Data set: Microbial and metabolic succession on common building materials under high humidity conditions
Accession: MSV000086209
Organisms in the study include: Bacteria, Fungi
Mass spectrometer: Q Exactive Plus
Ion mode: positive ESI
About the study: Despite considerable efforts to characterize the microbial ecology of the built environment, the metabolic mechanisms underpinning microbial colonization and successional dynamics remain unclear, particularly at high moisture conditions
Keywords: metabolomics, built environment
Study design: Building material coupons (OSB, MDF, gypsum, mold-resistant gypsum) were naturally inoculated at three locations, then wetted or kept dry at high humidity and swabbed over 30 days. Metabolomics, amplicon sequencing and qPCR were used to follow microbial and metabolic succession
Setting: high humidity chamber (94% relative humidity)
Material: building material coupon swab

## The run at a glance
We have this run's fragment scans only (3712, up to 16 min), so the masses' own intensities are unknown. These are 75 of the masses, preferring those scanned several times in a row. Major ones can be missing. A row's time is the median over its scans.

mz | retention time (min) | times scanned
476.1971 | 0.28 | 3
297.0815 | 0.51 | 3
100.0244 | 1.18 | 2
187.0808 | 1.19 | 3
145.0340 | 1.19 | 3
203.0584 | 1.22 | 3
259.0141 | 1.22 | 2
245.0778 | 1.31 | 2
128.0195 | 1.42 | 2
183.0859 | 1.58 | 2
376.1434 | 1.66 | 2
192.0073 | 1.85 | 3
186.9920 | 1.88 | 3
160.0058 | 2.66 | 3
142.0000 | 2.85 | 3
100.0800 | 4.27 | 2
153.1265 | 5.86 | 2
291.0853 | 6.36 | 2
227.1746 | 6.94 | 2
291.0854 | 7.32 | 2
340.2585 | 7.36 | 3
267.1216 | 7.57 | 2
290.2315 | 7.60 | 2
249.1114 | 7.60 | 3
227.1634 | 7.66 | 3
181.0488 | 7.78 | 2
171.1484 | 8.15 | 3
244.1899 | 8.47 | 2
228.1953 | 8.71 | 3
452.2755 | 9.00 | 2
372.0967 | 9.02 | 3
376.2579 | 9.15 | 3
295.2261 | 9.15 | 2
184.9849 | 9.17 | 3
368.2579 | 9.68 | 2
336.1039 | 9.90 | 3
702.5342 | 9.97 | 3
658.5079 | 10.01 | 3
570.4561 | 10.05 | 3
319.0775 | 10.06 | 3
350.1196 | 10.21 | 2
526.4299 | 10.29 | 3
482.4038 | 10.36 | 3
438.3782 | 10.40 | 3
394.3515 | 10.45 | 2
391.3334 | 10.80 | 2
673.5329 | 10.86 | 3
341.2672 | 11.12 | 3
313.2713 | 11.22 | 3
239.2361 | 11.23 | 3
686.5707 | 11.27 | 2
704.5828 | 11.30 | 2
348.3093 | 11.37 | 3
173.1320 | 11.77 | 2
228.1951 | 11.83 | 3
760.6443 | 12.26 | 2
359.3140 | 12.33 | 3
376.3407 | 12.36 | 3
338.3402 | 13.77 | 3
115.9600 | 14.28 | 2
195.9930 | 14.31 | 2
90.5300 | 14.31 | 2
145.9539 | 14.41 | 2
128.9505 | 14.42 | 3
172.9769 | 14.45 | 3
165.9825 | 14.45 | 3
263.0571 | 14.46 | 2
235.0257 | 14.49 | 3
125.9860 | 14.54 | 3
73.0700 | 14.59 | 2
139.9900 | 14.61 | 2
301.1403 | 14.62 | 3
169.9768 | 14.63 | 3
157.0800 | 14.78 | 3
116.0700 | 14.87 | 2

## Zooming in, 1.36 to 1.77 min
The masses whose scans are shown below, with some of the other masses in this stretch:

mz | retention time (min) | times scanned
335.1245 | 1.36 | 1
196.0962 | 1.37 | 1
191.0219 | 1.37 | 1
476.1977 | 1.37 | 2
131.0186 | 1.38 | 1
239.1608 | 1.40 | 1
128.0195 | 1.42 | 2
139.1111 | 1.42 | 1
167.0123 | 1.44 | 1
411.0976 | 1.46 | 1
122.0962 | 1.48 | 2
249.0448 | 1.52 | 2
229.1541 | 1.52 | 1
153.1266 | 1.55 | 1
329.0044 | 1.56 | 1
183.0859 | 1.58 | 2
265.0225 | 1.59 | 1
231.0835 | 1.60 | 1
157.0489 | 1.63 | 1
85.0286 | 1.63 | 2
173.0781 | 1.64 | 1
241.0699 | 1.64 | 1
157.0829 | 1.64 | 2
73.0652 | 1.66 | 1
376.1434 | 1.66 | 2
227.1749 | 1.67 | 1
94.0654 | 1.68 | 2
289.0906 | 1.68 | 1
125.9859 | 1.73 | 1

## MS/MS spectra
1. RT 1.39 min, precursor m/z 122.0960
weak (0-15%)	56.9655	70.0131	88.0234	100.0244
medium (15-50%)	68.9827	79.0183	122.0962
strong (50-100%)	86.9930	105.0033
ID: Best ion formula, uncertain: C8H12N+. This scan alone may not settle the call. Much of the strong signal is not assigned to this ion.

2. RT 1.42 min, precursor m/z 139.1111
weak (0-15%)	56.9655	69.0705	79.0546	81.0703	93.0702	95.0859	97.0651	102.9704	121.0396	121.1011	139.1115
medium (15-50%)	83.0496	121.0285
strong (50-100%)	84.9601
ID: Ion formula C9H15O+; adduct and structure open. Much of the strong signal is not assigned to this ion.

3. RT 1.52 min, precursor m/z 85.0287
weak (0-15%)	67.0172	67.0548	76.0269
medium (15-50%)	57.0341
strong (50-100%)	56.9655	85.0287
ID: Ion formula C4H5O2+; adduct and structure open. This scan alone may not settle the call.

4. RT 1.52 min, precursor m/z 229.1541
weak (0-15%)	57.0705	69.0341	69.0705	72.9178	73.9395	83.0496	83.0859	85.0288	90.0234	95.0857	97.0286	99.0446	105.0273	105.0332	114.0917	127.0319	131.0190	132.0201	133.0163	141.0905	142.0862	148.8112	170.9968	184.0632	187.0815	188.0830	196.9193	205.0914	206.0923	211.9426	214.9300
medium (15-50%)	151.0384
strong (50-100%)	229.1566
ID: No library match. Formula: undetermined. Small ions: 97.0286 C5H5O2+, 85.0288 C4H5O2+, 83.0859 C6H11+, 83.0496 C5H7O+, 69.0341 C4H5O+.

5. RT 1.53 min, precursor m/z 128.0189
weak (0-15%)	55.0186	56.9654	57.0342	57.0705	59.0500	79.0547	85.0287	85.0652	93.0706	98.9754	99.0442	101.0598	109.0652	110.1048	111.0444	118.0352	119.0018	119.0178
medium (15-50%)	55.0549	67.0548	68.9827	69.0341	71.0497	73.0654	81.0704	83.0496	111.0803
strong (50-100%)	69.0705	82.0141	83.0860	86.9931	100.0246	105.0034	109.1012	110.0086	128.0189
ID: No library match. Formula: undetermined. Precursor loses H2O to 110.0086, CO to 100.0246, CH2O2 to 82.0141. Small ions: 69.0341 C4H5O+, 55.0186 C3H3O+.

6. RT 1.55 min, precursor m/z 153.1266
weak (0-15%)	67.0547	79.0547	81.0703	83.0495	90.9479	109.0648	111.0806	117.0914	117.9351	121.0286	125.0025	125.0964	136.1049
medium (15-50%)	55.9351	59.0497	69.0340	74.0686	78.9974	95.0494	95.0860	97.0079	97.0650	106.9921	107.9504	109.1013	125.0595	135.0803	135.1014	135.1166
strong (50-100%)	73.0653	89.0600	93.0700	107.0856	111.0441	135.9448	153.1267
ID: Assigned ions: 107.0856 C8H11+, 73.0653 C4H9O+. C10H17O+; most likely C10H16O as [M+H]+. No structure assigned.

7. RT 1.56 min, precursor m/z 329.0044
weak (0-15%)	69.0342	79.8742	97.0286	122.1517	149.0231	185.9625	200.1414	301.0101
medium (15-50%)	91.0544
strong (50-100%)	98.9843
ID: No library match. Formula candidates: C12H10O9P+ 0.71; C14H10KO7+ 0.17; C13H10ClO8+ 0.11. Small ions: 97.0286 C5H5O2+, 91.0544 C7H7+.

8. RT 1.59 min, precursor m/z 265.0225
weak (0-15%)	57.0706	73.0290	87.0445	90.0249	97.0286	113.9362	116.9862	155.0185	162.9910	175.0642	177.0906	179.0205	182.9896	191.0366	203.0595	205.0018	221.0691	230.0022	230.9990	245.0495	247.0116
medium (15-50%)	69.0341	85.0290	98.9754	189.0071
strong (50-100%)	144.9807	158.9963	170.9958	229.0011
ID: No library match. Formula candidates: C5H15O8P2+ 0.86. The first would be C5H14O8P2 as [M+H]+. Assuming C5H15O8P2+: assigned product ions: 229.0011 C5H11O6P2+, 189.0071 C3H11O5P2+, 158.9963 C2H9O4P2+, 144.9807 CH7O4P2+, 85.0290 C4H5O2+, 69.0341 C4H5O+. Precursor loses 2 H2O to 229.0011, C2H4O2 to 205.0018.

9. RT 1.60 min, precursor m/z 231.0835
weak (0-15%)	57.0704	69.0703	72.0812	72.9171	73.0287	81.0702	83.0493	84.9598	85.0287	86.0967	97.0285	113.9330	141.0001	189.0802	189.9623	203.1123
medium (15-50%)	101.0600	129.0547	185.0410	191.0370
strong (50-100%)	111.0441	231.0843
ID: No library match. Formula: undetermined. Precursor loses C2H6O to 185.0410. Small ions: 101.0600 C5H9O2+, 81.0702 C6H9+, 73.0287 C3H5O2+, 69.0703 C5H9+, 57.0704 C4H9+.

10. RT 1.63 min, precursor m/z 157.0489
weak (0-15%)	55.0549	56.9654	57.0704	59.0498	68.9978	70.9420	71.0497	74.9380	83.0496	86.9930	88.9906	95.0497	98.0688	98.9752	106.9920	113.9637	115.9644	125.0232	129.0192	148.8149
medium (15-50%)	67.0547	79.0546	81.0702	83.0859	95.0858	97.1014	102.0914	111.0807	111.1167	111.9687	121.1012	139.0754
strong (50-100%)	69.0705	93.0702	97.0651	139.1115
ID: Ion formula C7H9O4+; adduct and structure open. This scan alone may not settle the call.

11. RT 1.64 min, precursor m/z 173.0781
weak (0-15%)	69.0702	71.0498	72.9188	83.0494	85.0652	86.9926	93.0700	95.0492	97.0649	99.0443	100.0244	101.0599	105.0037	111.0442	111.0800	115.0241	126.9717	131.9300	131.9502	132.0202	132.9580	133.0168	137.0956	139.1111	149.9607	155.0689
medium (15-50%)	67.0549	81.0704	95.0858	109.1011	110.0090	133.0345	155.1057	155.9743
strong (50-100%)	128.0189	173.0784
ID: C6H14NaO4+; most likely C6H14O4 as [M+Na]+. No structure assigned.

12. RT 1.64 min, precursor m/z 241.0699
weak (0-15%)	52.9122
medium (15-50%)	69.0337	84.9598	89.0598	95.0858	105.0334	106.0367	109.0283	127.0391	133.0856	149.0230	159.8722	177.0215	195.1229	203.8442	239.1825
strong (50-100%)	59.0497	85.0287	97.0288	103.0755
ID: Best ion formula, uncertain: C11H13O6+. Estimated probability 0.80.

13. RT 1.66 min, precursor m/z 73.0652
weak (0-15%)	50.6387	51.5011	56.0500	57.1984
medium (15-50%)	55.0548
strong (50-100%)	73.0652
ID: C4H9O+; most likely C4H8O as [M+H]+. No structure assigned. Estimated probability 0.95. Likely class: Organooxygen compounds.
Possible structures for C4H8O [M+H]+ (probability): 2-methylpropanal, CC(C)C=O: 24% | Butanone, CCC(C)=O: 16% | Butanal, CCCC=O: 14% | not listed: 46%

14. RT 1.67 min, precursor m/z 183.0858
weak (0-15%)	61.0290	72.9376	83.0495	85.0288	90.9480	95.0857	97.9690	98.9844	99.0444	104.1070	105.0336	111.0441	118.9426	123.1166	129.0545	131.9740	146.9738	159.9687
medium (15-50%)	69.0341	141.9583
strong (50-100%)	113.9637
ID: Ion formula C6H15O6+; adduct and structure open. Much of the strong signal is not assigned to this ion.

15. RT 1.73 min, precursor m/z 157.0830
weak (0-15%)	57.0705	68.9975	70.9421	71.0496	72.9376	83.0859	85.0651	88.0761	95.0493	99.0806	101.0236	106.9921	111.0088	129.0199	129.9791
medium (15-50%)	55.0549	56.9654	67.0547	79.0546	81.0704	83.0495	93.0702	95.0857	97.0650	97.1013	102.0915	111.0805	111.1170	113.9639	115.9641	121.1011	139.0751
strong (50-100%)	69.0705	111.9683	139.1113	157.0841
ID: Best ion formula, uncertain: C6H14NaO3+. This scan alone may not settle the call.

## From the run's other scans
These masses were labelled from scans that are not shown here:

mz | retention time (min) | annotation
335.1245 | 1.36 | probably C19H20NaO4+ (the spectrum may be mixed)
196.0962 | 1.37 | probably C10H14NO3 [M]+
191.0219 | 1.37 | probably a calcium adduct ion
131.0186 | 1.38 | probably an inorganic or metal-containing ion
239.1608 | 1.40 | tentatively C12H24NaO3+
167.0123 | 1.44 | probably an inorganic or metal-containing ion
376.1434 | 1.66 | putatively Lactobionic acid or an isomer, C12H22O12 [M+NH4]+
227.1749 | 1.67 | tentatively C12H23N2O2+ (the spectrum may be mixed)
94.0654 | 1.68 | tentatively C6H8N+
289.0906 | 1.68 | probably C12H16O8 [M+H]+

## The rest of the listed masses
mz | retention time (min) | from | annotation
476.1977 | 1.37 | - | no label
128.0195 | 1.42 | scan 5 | no label
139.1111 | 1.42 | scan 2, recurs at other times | probably C9H15O+ (the spectrum may be mixed) (perhaps background, or a peak's tail)
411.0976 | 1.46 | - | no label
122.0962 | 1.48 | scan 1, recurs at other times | tentatively C8H12N+ (the spectrum may be mixed) (perhaps background, or a peak's tail)
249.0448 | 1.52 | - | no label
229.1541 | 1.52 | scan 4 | no label
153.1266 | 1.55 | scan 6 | probably C10H16O [M+H]+
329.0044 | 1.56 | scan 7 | no label
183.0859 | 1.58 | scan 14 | probably C6H15O6+ (the spectrum may be mixed)
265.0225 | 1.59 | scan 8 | no label
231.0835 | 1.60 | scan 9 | no label
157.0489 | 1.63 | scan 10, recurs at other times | probably C7H9O4+ (perhaps background, or a peak's tail)
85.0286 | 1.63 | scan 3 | probably C4H5O2+
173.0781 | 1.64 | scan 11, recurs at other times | probably C6H14O4 [M+Na]+ (perhaps background, or a peak's tail)
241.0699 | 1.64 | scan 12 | tentatively C11H13O6+
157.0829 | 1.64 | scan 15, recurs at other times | tentatively C6H14NaO3+ (perhaps background, or a peak's tail)
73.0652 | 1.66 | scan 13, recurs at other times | probably C4H8O [M+H]+ (perhaps background, or a peak's tail)
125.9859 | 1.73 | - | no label